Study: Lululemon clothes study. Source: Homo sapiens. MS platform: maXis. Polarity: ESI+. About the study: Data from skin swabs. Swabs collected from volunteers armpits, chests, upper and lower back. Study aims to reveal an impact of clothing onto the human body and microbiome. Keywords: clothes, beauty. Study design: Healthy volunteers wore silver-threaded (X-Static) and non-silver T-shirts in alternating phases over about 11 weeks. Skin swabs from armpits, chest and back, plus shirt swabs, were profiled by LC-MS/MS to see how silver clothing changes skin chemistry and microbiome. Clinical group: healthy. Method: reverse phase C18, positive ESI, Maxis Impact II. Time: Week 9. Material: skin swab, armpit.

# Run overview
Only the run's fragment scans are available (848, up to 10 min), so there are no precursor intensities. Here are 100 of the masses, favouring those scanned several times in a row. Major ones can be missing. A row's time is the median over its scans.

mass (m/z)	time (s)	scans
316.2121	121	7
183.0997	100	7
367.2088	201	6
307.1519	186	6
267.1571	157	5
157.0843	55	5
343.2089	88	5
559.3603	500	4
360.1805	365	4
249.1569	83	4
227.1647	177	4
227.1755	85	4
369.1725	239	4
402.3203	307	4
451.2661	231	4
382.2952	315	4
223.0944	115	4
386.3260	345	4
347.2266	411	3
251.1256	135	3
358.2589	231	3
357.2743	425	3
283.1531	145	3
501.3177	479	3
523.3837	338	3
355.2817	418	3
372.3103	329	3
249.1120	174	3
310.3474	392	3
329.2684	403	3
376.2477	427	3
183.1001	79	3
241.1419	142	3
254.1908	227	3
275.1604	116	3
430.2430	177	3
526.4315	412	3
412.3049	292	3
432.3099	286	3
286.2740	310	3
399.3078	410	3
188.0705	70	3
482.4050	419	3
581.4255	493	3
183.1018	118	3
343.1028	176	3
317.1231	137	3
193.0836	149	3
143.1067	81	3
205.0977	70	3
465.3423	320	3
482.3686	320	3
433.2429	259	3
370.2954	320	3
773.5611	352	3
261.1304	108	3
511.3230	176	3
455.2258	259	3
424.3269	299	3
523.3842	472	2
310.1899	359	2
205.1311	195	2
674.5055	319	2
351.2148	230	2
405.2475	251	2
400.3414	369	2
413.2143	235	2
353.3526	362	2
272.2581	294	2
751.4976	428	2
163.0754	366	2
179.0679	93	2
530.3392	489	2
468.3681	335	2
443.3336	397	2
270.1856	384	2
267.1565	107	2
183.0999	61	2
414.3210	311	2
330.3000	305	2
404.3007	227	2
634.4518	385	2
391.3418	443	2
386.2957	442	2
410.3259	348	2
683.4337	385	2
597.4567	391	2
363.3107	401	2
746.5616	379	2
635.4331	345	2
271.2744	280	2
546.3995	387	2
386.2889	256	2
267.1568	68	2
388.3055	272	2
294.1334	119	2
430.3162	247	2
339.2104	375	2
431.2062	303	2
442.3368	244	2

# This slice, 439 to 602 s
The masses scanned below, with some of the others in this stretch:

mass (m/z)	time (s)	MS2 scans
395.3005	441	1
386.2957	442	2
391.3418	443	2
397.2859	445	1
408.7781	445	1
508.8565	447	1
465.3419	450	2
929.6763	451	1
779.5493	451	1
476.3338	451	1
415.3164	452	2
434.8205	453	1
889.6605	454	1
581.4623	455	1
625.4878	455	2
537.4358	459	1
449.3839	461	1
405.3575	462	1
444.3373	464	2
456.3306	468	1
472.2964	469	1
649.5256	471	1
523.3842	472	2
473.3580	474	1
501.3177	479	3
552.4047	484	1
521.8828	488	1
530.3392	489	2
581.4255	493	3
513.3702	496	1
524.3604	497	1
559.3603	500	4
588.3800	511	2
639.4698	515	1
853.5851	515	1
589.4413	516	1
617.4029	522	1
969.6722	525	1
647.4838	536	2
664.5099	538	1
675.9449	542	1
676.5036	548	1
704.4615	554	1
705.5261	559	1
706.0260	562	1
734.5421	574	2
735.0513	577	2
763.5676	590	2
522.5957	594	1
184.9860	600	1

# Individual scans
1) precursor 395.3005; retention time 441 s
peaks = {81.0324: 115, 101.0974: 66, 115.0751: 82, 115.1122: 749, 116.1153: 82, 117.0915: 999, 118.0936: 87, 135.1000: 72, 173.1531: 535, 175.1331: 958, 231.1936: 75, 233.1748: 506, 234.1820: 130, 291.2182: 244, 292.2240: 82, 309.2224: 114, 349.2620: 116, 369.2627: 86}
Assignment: C20H43O7+; most likely C20H42O7 as [M+H]+. No structure assigned. Estimated probability 0.95. Likely class: Organooxygen compounds.
Peak assignments: 349.2620 C18H37O6+ (C2H6O lost); 291.2182 C15H31O5+ (C5H12O2 lost); 233.1748 C12H25O4+ (C8H18O3 lost); 231.1936 C13H27O3+ (C7H16O4 lost); 175.1331 C9H19O3+; 173.1531 C10H21O2+; 135.1000 C6H15O3+; 117.0915 C6H13O2+; 115.1122 C7H15O+; 115.0751 C6H11O2+; 101.0974 C6H13O+; 81.0324 C5H5O+

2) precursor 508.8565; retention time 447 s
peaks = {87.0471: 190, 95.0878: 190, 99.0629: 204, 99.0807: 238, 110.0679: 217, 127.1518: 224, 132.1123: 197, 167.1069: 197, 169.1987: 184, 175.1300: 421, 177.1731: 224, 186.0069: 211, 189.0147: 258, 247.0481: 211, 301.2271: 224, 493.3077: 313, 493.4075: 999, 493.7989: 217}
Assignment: Fragments with one fitting formula: 132.1123 C5H14N3O+.

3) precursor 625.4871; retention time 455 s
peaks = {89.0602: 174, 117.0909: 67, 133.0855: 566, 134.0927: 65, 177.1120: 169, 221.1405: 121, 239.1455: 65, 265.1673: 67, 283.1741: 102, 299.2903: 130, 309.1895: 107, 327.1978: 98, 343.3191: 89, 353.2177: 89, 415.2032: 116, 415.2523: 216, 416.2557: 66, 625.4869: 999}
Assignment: C33H69O10+; most likely C33H68O10 as [M+H]+. No structure assigned. Estimated probability 0.93.
Peak assignments: 625.4869 precursor; 415.2523 C18H39O10+; 353.2177 C16H33O8+; 343.3191 C21H43O3+; 309.1895 C14H29O7+; 283.1741 C12H27O7+; 265.1673 C12H25O6+; 239.1455 C17H19O+; 221.1405 C10H21O5+; 177.1120 C8H17O4+; 133.0855 C6H13O3+; 117.0909 C6H13O2+; 89.0602 C4H9O2+
Ranked candidates for C33H68O10 [M+H]+: CCCCCCCCCCCCCCCOCCOCCOCCOCCOCCOCCOCCOCCOCCO (34%); something else (66%)

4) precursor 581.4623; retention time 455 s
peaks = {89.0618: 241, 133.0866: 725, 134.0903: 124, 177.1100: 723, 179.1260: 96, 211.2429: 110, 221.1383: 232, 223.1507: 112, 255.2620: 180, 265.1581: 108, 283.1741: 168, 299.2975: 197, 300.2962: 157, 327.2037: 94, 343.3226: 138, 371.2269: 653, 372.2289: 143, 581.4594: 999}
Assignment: C31H65O9+; most likely C31H64O9 as [M+H]+. No structure assigned. Estimated probability 0.91.
Peak assignments: 581.4594 precursor; 371.2269 C16H35O9+; 343.3226 C21H43O3+; 327.2037 C14H31O8+; 299.2975 C19H39O2+; 283.1741 C12H27O7+; 223.1507 C17H19+; 211.2429 C15H31+; 179.1260 C8H19O4+
Ranked candidates for C31H64O9 [M+H]+: CCCCCCCCCCCCCCCOCCOCCOCCOCCOCCOCCOCCOCCO (28%); something else (72%)

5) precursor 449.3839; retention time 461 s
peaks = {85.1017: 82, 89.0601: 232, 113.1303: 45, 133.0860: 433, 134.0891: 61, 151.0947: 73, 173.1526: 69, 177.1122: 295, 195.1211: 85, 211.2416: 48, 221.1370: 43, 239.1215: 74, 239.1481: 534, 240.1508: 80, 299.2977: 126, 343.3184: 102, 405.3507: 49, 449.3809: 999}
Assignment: Tentatively CCCCCCCCCCCCCCCOCCOCCOCCOCCOCCO or a related isomer (C25H52O6, [M+H]+). Estimated probability 0.55.
Peak assignments: 449.3809 precursor; 343.3184 C21H43O3+ (C4H10O3 lost); 299.2977 C19H39O2+ (C6H14O4 lost); 239.1481 C10H23O6+; 211.2416 C15H31+; 195.1211 C8H19O5+; 173.1526 C10H21O2+; 151.0947 C6H15O4+; 85.1017 C6H13+

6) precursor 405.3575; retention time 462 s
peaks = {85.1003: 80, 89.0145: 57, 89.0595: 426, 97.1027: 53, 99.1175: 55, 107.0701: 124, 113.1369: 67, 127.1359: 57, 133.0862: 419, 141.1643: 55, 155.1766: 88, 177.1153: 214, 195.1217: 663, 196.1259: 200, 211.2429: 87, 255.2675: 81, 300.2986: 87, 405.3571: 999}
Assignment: Tentatively 2-[2-[2-(2-pentadecoxyethoxy)ethoxy]ethoxy]ethanol, CCCCCCCCCCCCCCCOCCOCCOCCOCCO or a related isomer (C23H48O5, [M+H]+). Estimated probability 0.62. Likely class: Organooxygen compounds.
Peak assignments: 405.3571 precursor; 255.2675 C17H35O+ (C6H14O4 lost); 211.2429 C15H31+ (C8H18O5 lost); 195.1217 C8H19O5+; 141.1643 C10H21+; 107.0701 C4H11O3+; 99.1175 C7H15+; 97.1027 C7H13+; 85.1003 C6H13+

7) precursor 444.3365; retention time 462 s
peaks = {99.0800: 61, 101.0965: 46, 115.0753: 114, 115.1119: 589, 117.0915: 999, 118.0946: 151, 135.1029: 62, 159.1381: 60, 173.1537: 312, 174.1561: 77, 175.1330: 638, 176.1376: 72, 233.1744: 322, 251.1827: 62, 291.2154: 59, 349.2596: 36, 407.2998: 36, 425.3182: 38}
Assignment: Candidate ion formulas, none certain: C24H46NO6+ 0.11.

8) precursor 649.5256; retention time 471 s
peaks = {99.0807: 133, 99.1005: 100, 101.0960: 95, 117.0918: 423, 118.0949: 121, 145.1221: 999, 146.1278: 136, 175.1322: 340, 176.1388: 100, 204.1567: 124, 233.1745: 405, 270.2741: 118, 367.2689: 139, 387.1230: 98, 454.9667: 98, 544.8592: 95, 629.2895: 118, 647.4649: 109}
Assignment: Ion formula probably C36H73O9+. A better scan would help confirm this. Estimated probability 0.74.
Peak assignments: 367.2689 C18H39O7+; 233.1745 C12H25O4+; 175.1322 C9H19O3+; 145.1221 C8H17O2+; 117.0918 C6H13O2+; 101.0960 C6H13O+; 99.0807 C6H11O+

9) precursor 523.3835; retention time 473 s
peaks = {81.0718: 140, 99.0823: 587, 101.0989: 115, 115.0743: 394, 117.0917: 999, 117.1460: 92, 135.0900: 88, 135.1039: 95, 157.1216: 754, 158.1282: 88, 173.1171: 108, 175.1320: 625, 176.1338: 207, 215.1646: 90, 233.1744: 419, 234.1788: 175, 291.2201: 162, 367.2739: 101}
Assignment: C27H55O9+; most likely C27H54O9 as [M+H]+. No structure assigned. Estimated probability 0.84.
Peak assignments: 291.2201 C15H31O5+; 233.1744 C12H25O4+; 215.1646 C12H23O3+; 175.1320 C9H19O3+; 173.1171 C9H17O3+; 157.1216 C9H17O2+; 117.0917 C6H13O2+; 115.0743 C6H11O2+; 99.0823 C6H11O+; 81.0718 C6H9+

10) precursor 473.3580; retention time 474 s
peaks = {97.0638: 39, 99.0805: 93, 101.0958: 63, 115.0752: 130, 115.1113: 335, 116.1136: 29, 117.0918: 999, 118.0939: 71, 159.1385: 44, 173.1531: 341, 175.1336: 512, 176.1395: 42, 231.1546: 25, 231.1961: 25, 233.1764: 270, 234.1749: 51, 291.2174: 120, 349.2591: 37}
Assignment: Candidate ion formulas, none certain: C25H49N2O6+ 0.19.

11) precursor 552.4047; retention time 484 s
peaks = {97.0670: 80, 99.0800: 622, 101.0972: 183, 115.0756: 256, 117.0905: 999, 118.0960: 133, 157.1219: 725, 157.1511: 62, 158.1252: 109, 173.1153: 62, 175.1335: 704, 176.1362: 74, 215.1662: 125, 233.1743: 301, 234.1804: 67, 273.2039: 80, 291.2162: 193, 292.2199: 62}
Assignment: Candidate ion formulas, none certain: C35H54NO4+ 0.54. If C35H54NO4+: assigned product ions: 273.2039 C15H29O4+, 233.1743 C12H25O4+, 215.1662 C12H23O3+, 175.1335 C9H19O3+, 173.1153 C9H17O3+, 157.1219 C9H17O2+, 117.0905 C6H13O2+, 115.0756 C6H11O2+, 101.0972 C6H13O+, 99.0800 C6H11O+.

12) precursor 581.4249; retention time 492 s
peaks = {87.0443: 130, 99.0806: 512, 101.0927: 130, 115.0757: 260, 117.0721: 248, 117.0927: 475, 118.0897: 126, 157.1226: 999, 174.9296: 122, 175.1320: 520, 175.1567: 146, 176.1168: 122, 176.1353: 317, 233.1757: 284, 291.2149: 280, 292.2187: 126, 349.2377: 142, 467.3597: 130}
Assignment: C30H61O10+; most likely C30H60O10 as [M+H]+. No structure assigned. Estimated probability 0.84.
Peak assignments: 467.3597 C24H51O8+ (C6H10O2 lost); 291.2149 C15H31O5+; 233.1757 C12H25O4+; 175.1320 C9H19O3+; 157.1226 C9H17O2+; 117.0927 C6H13O2+; 115.0757 C6H11O2+; 99.0806 C6H11O+; 87.0443 C4H7O2+
Ranked candidates: PPG (10), CC(O)COC(C)COC(C)COC(C)COC(C)COC(C)COC(C)COC(C)COC(C)COC(C)CO as [M+H-H2O]+ (8%); 1,5,9,13,17,21,25,29,33,37-decaoxacyclotetracontane, C1COCCCOCCCOCCCOCCCOCCCOCCCOCCCOCCCOCCCOC1 as [M+H]+ (3%); something else (89%)

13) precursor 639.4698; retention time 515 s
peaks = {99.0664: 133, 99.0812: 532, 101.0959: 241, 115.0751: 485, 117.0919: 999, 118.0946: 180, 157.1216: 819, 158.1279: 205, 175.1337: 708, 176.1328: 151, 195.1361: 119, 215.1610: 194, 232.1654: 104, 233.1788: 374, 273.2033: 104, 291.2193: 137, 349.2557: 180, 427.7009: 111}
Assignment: C33H67O11+; most likely C33H66O11 as [M+H]+. No structure assigned. A better scan would help confirm this. Estimated probability 0.71.
Peak assignments: 291.2193 C15H31O5+; 273.2033 C15H29O4+; 195.1361 C12H19O2+; 175.1337 C9H19O3+; 157.1216 C9H17O2+; 117.0919 C6H13O2+; 115.0751 C6H11O2+; 101.0959 C6H13O+; 99.0812 C6H11O+

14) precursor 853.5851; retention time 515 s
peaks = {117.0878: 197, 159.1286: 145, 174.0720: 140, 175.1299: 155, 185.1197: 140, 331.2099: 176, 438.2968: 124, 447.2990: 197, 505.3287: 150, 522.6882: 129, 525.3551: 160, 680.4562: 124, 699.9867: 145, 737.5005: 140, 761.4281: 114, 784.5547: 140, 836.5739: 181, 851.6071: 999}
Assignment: Ion formula probably C42H86NaO15+. This ion alone may not settle the call. Some main peaks are unassigned, so the spectrum may be mixed.

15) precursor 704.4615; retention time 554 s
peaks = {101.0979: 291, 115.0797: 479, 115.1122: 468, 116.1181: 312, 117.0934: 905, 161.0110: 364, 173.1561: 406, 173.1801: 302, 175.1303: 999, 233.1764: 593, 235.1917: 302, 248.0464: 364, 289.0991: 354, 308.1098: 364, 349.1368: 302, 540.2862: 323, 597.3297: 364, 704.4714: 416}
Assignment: Fragments with one fitting formula: 116.1181 C5H14N3+, 101.0979 C6H13O+.

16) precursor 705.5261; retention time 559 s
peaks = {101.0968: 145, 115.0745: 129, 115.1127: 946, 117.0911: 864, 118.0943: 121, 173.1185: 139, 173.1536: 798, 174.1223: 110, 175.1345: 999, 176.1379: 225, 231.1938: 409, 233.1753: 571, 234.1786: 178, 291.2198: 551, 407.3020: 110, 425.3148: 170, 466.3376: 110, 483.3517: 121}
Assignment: No annotation.

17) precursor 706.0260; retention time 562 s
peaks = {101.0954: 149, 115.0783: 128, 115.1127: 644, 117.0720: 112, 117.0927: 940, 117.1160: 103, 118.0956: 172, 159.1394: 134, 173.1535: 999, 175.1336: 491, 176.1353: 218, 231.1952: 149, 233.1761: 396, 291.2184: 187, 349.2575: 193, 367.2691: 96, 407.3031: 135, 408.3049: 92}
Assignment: Fragments with one fitting formula: 117.0927 C6H13O2+.

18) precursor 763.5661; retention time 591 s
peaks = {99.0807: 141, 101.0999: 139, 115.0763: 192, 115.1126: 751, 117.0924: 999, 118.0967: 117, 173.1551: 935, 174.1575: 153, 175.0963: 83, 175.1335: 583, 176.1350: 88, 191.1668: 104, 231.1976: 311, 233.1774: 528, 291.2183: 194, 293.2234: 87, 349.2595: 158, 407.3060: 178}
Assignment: Unknown.

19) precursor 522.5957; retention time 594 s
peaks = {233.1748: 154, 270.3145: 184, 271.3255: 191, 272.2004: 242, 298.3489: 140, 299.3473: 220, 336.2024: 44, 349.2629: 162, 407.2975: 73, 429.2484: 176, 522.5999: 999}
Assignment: Ion formula probably C36H76N+.

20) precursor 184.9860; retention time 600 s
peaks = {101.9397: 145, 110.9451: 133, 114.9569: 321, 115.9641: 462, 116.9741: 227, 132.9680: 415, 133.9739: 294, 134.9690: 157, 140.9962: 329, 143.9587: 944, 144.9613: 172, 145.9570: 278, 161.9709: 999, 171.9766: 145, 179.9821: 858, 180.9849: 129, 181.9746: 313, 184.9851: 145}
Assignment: Reads as inorganic or metal-containing ion. A better scan would help confirm this. Estimated probability 0.78.

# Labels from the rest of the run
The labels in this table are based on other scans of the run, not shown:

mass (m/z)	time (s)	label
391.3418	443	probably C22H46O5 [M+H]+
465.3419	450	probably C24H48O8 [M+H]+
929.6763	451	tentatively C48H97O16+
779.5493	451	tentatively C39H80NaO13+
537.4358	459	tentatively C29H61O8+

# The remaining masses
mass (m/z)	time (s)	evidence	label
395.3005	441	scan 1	probably C20H42O7 [M+H]+
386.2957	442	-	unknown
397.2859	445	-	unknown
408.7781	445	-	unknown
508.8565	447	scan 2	unknown
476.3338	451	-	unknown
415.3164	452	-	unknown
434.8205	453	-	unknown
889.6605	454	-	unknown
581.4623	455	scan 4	probably C31H64O9 [M+H]+
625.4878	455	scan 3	probably C33H68O10 [M+H]+
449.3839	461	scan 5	tentatively CCCCCCCCCCCCCCCOCCOCCOCCOCCOCCO or an isomer, C25H52O6 [M+H]+, usually a lab contaminant
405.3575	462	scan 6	tentatively 2-[2-[2-(2-pentadecoxyethoxy)ethoxy]ethoxy]ethanol or an isomer, C23H48O5 [M+H]+, usually a lab contaminant
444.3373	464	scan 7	unknown
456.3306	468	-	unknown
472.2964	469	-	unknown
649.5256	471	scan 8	tentatively C36H73O9+
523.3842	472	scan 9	probably C27H54O9 [M+H]+
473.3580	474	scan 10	unknown
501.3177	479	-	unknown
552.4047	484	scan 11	unknown
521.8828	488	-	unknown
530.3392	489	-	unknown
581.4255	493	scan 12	probably C30H60O10 [M+H]+
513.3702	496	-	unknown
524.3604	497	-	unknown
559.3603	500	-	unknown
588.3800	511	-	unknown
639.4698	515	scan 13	probably C33H66O11 [M+H]+
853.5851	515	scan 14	tentatively C42H86NaO15+ (the spectrum may be mixed)
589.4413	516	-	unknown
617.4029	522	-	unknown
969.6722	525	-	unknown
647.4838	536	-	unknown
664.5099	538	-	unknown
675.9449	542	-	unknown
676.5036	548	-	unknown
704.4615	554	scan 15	unknown
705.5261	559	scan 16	unknown
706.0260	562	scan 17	unknown
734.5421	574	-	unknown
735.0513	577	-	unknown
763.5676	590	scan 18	unknown
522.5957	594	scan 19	tentatively C36H76N+
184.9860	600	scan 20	probably an inorganic or metal-containing ion